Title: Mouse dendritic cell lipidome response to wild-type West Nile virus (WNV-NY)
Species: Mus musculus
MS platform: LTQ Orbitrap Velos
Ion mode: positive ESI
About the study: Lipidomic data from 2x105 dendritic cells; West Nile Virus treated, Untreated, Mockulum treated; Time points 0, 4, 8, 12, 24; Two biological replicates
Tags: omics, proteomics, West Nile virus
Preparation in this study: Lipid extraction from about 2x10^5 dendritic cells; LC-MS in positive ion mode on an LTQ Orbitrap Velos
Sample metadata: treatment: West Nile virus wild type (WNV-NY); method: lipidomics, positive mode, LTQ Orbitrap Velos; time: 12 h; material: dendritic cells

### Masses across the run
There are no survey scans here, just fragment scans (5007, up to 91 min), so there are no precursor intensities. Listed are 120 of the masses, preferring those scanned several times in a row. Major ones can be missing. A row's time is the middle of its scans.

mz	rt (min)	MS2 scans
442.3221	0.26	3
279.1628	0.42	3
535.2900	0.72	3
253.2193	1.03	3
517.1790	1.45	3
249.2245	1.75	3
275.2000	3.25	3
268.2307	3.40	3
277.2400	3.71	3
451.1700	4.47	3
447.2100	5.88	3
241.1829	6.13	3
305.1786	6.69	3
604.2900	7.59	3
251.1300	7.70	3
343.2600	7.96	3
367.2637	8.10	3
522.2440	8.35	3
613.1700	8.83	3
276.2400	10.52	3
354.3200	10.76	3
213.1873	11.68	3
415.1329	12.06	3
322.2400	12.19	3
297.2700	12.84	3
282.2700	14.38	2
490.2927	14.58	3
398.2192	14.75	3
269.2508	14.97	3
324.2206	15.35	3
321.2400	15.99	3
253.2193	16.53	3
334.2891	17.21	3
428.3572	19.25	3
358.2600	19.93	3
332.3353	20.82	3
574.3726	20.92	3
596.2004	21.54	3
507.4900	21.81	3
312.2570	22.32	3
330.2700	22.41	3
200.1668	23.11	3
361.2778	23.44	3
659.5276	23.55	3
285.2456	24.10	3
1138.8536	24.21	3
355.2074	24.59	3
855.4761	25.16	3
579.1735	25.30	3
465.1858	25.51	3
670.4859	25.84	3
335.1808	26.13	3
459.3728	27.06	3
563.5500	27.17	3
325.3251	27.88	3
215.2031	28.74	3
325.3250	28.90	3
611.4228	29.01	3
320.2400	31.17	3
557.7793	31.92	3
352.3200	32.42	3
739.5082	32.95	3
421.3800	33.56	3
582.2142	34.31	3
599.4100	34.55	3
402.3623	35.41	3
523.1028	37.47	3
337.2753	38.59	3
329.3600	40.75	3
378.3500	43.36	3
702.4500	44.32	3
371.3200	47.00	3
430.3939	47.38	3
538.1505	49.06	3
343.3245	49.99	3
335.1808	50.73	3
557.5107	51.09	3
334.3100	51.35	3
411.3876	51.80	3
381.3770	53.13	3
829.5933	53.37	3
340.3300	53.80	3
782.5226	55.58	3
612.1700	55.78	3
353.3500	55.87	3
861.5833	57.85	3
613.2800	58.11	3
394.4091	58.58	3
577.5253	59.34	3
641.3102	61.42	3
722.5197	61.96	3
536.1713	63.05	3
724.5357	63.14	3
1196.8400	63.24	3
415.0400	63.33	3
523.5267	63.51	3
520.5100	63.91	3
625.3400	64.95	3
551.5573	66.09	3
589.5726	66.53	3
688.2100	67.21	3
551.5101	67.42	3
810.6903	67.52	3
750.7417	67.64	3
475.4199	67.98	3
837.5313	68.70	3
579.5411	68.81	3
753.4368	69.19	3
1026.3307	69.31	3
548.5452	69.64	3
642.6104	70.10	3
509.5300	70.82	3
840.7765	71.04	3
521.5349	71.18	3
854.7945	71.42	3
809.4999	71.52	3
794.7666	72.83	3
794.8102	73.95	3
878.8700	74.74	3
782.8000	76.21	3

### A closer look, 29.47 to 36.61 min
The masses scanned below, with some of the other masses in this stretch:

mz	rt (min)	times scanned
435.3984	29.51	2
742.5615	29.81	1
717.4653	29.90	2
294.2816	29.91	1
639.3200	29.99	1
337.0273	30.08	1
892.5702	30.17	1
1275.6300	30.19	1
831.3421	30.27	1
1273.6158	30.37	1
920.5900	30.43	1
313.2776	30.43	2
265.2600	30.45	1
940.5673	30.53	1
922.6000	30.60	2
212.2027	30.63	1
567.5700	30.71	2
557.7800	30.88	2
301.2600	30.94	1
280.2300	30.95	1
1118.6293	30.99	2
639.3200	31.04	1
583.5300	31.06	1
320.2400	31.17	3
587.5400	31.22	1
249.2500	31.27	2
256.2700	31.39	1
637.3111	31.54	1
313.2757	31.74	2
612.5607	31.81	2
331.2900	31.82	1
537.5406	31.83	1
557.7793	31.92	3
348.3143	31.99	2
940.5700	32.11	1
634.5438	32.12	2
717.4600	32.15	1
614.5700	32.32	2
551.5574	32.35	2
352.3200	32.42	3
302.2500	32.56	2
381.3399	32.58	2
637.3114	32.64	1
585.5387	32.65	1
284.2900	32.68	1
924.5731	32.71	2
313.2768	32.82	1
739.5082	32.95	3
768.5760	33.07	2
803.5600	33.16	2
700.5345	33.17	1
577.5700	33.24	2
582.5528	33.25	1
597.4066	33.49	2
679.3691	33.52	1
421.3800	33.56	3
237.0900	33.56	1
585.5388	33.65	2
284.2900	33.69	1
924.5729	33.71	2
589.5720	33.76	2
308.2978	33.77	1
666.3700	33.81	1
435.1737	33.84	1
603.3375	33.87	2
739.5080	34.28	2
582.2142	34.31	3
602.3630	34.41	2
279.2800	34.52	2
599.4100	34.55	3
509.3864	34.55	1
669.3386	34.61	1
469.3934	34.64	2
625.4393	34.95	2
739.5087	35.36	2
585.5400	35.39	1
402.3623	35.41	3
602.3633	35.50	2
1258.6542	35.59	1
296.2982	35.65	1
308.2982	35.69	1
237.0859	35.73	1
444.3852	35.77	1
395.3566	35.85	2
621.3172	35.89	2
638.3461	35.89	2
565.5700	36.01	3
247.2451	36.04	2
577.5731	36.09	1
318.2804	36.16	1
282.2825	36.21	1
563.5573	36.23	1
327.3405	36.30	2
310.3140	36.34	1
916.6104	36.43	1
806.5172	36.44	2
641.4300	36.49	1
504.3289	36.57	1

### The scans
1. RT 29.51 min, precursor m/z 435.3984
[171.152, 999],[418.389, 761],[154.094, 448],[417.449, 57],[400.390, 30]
Best ion formula, uncertain: C27H51N2O2+.

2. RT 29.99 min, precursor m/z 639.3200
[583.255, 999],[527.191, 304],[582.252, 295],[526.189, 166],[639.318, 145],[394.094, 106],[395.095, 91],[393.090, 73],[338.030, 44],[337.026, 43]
Losses from the precursor: C4H8 to 583.255. Ranked ion formulas (unconfirmed): C36H47O10+ 0.29.

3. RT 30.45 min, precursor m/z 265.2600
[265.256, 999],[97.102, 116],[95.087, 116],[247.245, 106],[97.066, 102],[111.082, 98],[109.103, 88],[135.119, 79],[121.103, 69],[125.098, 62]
No confident match or formula.

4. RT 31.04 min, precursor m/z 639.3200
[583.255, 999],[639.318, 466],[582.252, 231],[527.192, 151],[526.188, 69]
Losses from the precursor: C4H8 to 583.255. Ranked ion formulas (unconfirmed): C36H47O10+ 0.26.

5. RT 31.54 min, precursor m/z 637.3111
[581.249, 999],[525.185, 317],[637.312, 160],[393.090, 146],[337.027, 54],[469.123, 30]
Losses from the precursor: C4H8 to 581.249. Ranked ion formulas (unconfirmed): C29H49O15+ 0.42.

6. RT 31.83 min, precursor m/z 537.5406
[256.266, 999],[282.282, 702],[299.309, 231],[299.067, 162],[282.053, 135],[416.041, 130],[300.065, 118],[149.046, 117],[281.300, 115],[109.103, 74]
Ranked ion formulas (unconfirmed): C34H69N2O2+ 0.40.

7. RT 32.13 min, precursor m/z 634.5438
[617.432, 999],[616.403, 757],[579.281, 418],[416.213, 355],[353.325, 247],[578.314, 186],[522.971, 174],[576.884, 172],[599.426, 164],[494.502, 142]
Best ion formula, uncertain: C39H72NO5+. A better scan would help confirm this.

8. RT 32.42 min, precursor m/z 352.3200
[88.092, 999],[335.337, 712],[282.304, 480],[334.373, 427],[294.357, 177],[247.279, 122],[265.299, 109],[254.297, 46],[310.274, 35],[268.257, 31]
Best ion formula, uncertain: C22H42NO2+. A better scan would help confirm this. Some main peaks are unassigned, so the spectrum may be mixed.

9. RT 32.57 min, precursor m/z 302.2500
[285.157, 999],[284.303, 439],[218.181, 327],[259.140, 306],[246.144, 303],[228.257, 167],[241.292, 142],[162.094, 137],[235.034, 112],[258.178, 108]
Best ion formula, uncertain: C18H33NNaO+. Another ion of the same compound would help confirm this.

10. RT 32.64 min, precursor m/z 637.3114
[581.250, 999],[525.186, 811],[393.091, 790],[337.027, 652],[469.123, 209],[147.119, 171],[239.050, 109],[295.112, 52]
Best ion formula, uncertain: C33H51O8P2+. (p = 0.63). Class: Organic phosphoric acids and derivatives.
Assigned peaks: 147.119 C11H15+ | 393.091 C15H23O8P2+ | 469.123 C21H27O8P2+ | 525.186 C25H35O8P2+ | 581.250 C29H43O8P2+
Ranked candidates for C33H50O8P2 [M+H]+: CC(C)(C)c1ccc(OP2(=O)OCC3(CO2)COP(=O)(Oc2ccc(C(C)(C)C)cc2C(C)(C)C)OC3)c(C(C)(C)C)c1 (0.17) | none of these (0.83)

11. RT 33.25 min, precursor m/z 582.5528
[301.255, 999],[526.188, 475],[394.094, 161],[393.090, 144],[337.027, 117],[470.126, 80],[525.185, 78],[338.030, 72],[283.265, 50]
Best ion formula, uncertain: C36H72NO4+. (p = 0.51).
Assigned peaks: 283.265 C18H35O2+ | 301.255 C21H33O+

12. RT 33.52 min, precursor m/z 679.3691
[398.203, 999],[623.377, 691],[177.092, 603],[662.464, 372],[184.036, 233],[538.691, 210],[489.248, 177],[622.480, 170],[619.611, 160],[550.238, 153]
Ranked ion formulas (unconfirmed): C43H51O7+ 0.17.

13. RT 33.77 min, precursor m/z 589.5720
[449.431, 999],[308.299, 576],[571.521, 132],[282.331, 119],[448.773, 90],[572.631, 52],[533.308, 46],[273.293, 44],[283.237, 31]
Tentatively Ethylene dioleamide, CCCCCCCCC=CCCCCCCCC(=O)NCCNC(=O)CCCCCCCC=CCCCCCCCC or a related isomer (C38H72N2O2, [M+H]+). (p = 0.58).
Assigned peaks: 273.293 C16H37N2O+ | 308.299 C20H38NO+
Ranked candidates for C38H72N2O2 [M+H]+: Ethylene dioleamide, CCCCCCCCC=CCCCCCCCC(=O)NCCNC(=O)CCCCCCCC=CCCCCCCCC (0.32) | none of these (0.68)

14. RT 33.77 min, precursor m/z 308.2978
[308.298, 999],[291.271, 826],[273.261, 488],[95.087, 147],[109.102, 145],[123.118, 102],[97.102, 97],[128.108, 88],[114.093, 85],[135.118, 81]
Ion formula C20H38NO+; adduct and structure open. (p = 0.99).
Assigned peaks: 95.087 C7H11+ | 97.102 C7H13+ | 109.102 C8H13+ | 114.093 C6H12NO+ | 123.118 C9H15+ | 128.108 C7H14NO+ | 135.118 C10H15+ | 273.261 C20H33+ | 291.271 C20H35O+ | 308.298 C20H38NO+ (precursor)

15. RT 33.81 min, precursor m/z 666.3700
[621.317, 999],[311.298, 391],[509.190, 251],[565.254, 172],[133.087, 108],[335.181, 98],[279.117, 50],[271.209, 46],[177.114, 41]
Losses from the precursor: C2H7N to 621.317. Ranked ion formulas (unconfirmed): C38H52NO9+ 0.15; C31H56NO14+ 0.09.

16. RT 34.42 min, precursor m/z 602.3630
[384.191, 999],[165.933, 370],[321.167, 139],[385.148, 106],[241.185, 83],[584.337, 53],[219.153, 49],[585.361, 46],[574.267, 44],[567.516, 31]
Likely Cn1c(=O)n(Cc2cc(C(C)(C)C)c(O)c(C(C)(C)C)c2)c(=O)n(Cc2cc(C(C)(C)C)c(O)c(C(C)(C)C)c2)c1=O (C34H49N3O5, [M+Na]+). (p = 0.73). Class: Benzene and substituted derivatives. A better scan would help confirm this.
Assigned peaks: 219.153 C13H19N2O+ | 384.191 C19H27N3NaO4+ | 385.148 C23H22NaO4+
Ranked candidates for C34H49N3O5 [M+Na]+: Cn1c(=O)n(Cc2cc(C(C)(C)C)c(O)c(C(C)(C)C)c2)c(=O)n(Cc2cc(C(C)(C)C)c(O)c(C(C)(C)C)c2)c1=O (0.73) | none of these (0.27)

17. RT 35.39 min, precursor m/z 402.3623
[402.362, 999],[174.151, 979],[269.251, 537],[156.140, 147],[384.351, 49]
Ion C23H48NO4+, likely [M+H]+ of C23H47NO4; structure open. (p = 0.98).
Assigned peaks: 156.140 C9H18NO+ | 174.151 C9H20NO2+ | 269.251 C17H33O2+ | 384.351 C23H46NO3+ | 402.362 C23H48NO4+ (precursor)

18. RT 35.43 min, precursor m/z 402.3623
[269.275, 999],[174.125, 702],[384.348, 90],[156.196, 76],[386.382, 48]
Ion C23H48NO4+, likely [M+H]+ of C23H47NO4; structure open. A better scan would help confirm this. (p = 0.91).
Assigned peaks: 384.348 C23H46NO3+

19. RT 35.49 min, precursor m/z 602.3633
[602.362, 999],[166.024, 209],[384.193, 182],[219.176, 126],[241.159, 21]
Tentatively Cn1c(=O)n(Cc2cc(C(C)(C)C)c(O)c(C(C)(C)C)c2)c(=O)n(Cc2cc(C(C)(C)C)c(O)c(C(C)(C)C)c2)c1=O or a related isomer (C34H49N3O5, [M+Na]+). (p = 0.52). Class: Benzene and substituted derivatives.
Assigned peaks: 166.024 C4H5N3NaO3+ | 602.362 C34H49N3NaO5+ (precursor)
Ranked candidates for C34H49N3O5 [M+Na]+: Cn1c(=O)n(Cc2cc(C(C)(C)C)c(O)c(C(C)(C)C)c2)c(=O)n(Cc2cc(C(C)(C)C)c(O)c(C(C)(C)C)c2)c1=O (0.46) | none of these (0.54)

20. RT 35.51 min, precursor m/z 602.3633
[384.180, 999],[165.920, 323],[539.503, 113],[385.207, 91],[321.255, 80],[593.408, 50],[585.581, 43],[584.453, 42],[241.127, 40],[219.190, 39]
Likely Cn1c(=O)n(Cc2cc(C(C)(C)C)c(O)c(C(C)(C)C)c2)c(=O)n(Cc2cc(C(C)(C)C)c(O)c(C(C)(C)C)c2)c1=O (C34H49N3O5, [M+Na]+). (p = 0.73). Class: Benzene and substituted derivatives. A better scan would help confirm this.
Assigned peaks: 241.127 C16H17O2+ | 384.180 C20H27NNaO5+
Ranked candidates for C34H49N3O5 [M+Na]+: Cn1c(=O)n(Cc2cc(C(C)(C)C)c(O)c(C(C)(C)C)c2)c(=O)n(Cc2cc(C(C)(C)C)c(O)c(C(C)(C)C)c2)c1=O (0.73) | none of these (0.27)

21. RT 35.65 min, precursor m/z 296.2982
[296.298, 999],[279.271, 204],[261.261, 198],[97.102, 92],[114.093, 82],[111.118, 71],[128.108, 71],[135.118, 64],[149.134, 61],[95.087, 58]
A weak lead: FA 19:1 amide, C19H37NO, [M+H]+. (p = 0.67).
Assigned peaks: 95.087 C7H11+ | 97.102 C7H13+ | 111.118 C8H15+ | 114.093 C6H12NO+ | 128.108 C7H14NO+ | 135.118 C10H15+ | 149.134 C11H17+ | 261.261 C19H33+ | 279.271 C19H35O+ | 296.298 C19H38NO+ (precursor)

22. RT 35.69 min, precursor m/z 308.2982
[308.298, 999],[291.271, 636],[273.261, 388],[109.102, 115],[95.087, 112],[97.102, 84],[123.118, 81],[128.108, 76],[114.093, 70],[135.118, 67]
Likely the lipid FA 20:2 amide (C20H37NO, [M+H]+). (p = 0.88).
Assigned peaks: 95.087 C7H11+ | 97.102 C7H13+ | 109.102 C8H13+ | 114.093 C6H12NO+ | 123.118 C9H15+ | 128.108 C7H14NO+ | 135.118 C10H15+ | 273.261 C20H33+ | 291.271 C20H35O+ | 308.298 C20H38NO+ (precursor)

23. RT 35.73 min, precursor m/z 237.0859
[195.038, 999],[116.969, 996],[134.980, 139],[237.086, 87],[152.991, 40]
Likely calcium adduct ion: CaC8H21O3S+. (p = 0.93)

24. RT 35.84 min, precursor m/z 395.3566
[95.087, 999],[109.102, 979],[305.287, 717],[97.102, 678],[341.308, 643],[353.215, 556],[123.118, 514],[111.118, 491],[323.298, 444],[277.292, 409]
Ion formula C25H47O3+; adduct and structure open. (p = 0.97).
Assigned peaks: 95.087 C7H11+ | 97.102 C7H13+ | 109.102 C8H13+ | 111.118 C8H15+ | 123.118 C9H15+ | 277.292 C20H37+ | 305.287 C21H37O+ | 323.298 C21H39O2+ | 341.308 C21H41O3+

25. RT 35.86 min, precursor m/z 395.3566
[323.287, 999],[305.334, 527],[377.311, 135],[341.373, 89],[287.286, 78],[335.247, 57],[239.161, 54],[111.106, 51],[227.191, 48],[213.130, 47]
Ion formula C25H47O3+; adduct and structure open. A better scan would help confirm this. Some main peaks are unassigned, so the spectrum may be mixed.

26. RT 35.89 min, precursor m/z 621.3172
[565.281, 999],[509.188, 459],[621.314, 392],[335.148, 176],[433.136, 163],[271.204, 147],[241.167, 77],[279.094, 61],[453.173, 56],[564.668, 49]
Ion formula C33H51O7P2+; adduct and structure open. A better scan would help confirm this.

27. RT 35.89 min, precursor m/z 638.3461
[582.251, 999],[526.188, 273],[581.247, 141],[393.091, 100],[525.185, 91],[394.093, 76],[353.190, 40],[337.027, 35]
Best ion formula, uncertain: C33H54NO7P2+. Another ion of the same compound would help confirm this. Some main peaks are unassigned, so the spectrum may be mixed.

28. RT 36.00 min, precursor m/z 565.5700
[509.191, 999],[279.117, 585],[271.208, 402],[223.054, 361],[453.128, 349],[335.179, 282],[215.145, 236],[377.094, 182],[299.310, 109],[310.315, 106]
Best ion formula, uncertain: C36H73N2O2+.

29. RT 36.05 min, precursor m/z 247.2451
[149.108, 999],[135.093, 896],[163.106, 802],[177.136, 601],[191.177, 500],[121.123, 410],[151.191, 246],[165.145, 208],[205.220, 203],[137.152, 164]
Ion formula C18H31+; adduct and structure open. A better scan would help confirm this. Some main peaks are unassigned, so the spectrum may be mixed.

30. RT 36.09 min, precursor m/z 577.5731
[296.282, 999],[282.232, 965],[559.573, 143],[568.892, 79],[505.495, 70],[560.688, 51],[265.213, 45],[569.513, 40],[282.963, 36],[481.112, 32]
Ranked ion formulas (unconfirmed): C37H73N2O2+ 0.09.

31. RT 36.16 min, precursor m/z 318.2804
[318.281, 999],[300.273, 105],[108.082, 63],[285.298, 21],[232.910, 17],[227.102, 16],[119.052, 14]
Best ion formula, uncertain: C21H36NO+. (p = 0.89).
Assigned peaks: 108.082 C7H10N+ | 119.052 C8H7O+ | 300.273 C21H34N+ | 318.281 C21H36NO+ (precursor)

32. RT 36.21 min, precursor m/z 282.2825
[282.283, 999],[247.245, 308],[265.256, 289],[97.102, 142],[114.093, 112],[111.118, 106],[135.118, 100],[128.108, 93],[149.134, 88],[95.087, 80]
A weak lead: FA 18:1 amide, C18H35NO, [M+H]+. (p = 0.53).
Assigned peaks: 95.087 C7H11+ | 97.102 C7H13+ | 111.118 C8H15+ | 114.093 C6H12NO+ | 128.108 C7H14NO+ | 135.118 C10H15+ | 149.134 C11H17+ | 247.245 C18H31+ | 265.256 C18H33O+ | 282.283 C18H36NO+ (precursor)

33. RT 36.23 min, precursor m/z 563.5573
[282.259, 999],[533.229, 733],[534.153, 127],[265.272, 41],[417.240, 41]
Likely the lipid FA 18:1 amide (C18H35NO, [2M+H]+). Another ion of the same compound would help confirm this. (p = 0.83)

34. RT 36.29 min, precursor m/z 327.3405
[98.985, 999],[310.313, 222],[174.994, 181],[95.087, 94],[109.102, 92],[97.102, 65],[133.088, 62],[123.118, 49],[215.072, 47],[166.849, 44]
Ion C20H43N2O+, likely [M+H]+ of C20H42N2O; structure open.

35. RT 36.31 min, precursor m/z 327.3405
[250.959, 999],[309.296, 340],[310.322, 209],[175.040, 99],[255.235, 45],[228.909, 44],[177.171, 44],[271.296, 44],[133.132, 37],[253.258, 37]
Ion formula C20H43N2O+; adduct and structure open. A better scan would help confirm this. Some main peaks are unassigned, so the spectrum may be mixed.

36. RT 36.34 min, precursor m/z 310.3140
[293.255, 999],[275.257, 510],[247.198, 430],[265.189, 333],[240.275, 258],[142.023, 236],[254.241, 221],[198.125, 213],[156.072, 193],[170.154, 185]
Best ion formula, uncertain: C20H40NO+. Another ion of the same compound would help confirm this. Some main peaks are unassigned, so the spectrum may be mixed.

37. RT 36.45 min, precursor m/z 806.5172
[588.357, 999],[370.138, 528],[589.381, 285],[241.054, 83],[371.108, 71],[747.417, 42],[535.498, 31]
Ion C48H69N3NaO6+, likely [M+Na]+ of C48H69N3O6; structure open. (p = 0.75) Class: Benzene and substituted derivatives. A better scan would help confirm this.

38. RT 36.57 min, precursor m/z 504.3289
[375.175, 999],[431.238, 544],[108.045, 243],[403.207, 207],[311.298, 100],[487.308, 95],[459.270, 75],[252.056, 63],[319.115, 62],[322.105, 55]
Best ion formula, uncertain: C29H47NO4P+. (p = 0.80).
Assigned peaks: 319.115 C17H20O4P+ | 375.175 C21H28O4P+ | 403.207 C23H32O4P+ | 431.238 C25H36O4P+ | 459.270 C27H40O4P+ | 487.308 C29H44O4P+

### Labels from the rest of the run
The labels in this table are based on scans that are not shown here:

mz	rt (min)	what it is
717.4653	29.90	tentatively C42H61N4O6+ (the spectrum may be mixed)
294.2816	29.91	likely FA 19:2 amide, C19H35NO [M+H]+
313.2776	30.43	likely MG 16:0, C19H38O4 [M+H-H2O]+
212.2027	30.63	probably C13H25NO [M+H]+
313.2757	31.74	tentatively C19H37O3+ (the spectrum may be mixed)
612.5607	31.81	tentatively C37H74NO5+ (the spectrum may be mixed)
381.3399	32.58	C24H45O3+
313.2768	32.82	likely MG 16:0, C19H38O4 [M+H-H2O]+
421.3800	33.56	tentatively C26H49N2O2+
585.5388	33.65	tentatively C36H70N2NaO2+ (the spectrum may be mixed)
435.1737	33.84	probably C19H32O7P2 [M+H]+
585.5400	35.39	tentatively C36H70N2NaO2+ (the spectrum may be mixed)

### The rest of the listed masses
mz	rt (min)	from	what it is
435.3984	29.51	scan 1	tentatively C27H51N2O2+
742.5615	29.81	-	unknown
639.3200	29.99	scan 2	unknown
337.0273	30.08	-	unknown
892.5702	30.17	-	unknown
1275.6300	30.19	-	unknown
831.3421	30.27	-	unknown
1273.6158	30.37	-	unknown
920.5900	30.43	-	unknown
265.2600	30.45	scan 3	unknown
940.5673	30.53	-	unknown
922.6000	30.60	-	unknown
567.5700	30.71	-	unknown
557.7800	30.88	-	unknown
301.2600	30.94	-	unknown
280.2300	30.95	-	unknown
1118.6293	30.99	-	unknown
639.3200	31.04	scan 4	unknown
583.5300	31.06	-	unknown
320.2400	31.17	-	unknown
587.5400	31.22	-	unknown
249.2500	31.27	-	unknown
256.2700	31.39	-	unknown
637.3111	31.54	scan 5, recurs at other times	unknown (perhaps background, or a peak's tail)
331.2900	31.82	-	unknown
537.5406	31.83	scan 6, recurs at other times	unknown (perhaps background, or a peak's tail)
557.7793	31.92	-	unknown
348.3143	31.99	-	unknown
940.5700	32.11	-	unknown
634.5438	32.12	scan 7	tentatively C39H72NO5+
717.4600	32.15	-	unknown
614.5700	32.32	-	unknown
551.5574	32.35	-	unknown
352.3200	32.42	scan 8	tentatively C22H42NO2+ (the spectrum may be mixed)
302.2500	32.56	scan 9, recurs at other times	tentatively C18H33NNaO+ (perhaps background, or a peak's tail)
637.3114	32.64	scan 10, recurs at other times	tentatively C33H51O8P2+ (perhaps background, or a peak's tail)
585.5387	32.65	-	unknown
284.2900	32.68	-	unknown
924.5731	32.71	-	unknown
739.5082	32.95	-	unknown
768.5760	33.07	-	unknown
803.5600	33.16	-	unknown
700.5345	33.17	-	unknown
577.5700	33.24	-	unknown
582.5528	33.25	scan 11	tentatively C36H72NO4+
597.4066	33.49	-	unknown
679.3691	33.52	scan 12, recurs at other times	unknown (perhaps background, or a peak's tail)
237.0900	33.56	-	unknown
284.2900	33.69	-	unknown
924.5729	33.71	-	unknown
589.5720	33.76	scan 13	tentatively Ethylene dioleamide or an isomer, C38H72N2O2 [M+H]+, usually a lab contaminant
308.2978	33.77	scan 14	C20H38NO+
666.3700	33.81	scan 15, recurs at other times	unknown (perhaps background, or a peak's tail)
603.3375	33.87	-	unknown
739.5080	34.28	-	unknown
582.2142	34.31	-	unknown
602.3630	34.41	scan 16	likely Cn1c(=O)n(Cc2cc(C(C)(C)C)c(O)c(C(C)(C)C)c2)c(=O)n(Cc2cc(C(C)(C)C)c(O)c(C(C)(C)C)c2)c1=O, C34H49N3O5 [M+Na]+, usually a lab contaminant
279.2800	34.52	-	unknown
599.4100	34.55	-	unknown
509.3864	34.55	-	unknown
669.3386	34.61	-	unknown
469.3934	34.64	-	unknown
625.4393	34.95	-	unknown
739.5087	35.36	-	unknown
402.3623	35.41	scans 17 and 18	probably C23H47NO4 [M+H]+
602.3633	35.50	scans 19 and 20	likely Cn1c(=O)n(Cc2cc(C(C)(C)C)c(O)c(C(C)(C)C)c2)c(=O)n(Cc2cc(C(C)(C)C)c(O)c(C(C)(C)C)c2)c1=O, C34H49N3O5 [M+Na]+, usually a lab contaminant
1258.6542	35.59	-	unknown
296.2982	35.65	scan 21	tentatively FA 19:1 amide, C19H37NO [M+H]+, usually a lab contaminant
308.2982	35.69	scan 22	likely FA 20:2 amide, C20H37NO [M+H]+
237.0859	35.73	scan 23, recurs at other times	probably a calcium adduct ion (perhaps background, or a peak's tail)
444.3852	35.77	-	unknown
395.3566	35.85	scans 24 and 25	C25H47O3+
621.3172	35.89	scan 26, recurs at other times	probably C33H51O7P2+ (perhaps background, or a peak's tail)
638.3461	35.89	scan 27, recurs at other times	tentatively C33H54NO7P2+ (the spectrum may be mixed) (perhaps background, or a peak's tail)
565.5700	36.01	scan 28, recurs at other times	tentatively C36H73N2O2+ (perhaps background, or a peak's tail)
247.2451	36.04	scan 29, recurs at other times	probably C18H31+ (the spectrum may be mixed) (perhaps background, or a peak's tail)
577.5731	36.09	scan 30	unknown
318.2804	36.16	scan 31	tentatively C21H36NO+
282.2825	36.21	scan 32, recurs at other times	tentatively FA 18:1 amide, C18H35NO [M+H]+, usually a lab contaminant (perhaps background, or a peak's tail)
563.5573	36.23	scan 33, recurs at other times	likely FA 18:1 amide, C18H35NO [2M+H]+, usually a lab contaminant (perhaps background, or a peak's tail)
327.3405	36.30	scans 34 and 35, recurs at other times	probably C20H42N2O [M+H]+ (perhaps background, or a peak's tail)
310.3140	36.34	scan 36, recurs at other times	tentatively C20H40NO+ (the spectrum may be mixed) (perhaps background, or a peak's tail)
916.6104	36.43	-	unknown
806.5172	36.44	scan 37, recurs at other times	probably C48H69N3O6 [M+Na]+ (perhaps background, or a peak's tail)
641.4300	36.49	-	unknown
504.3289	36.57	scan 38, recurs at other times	tentatively C29H47NO4P+ (perhaps background, or a peak's tail)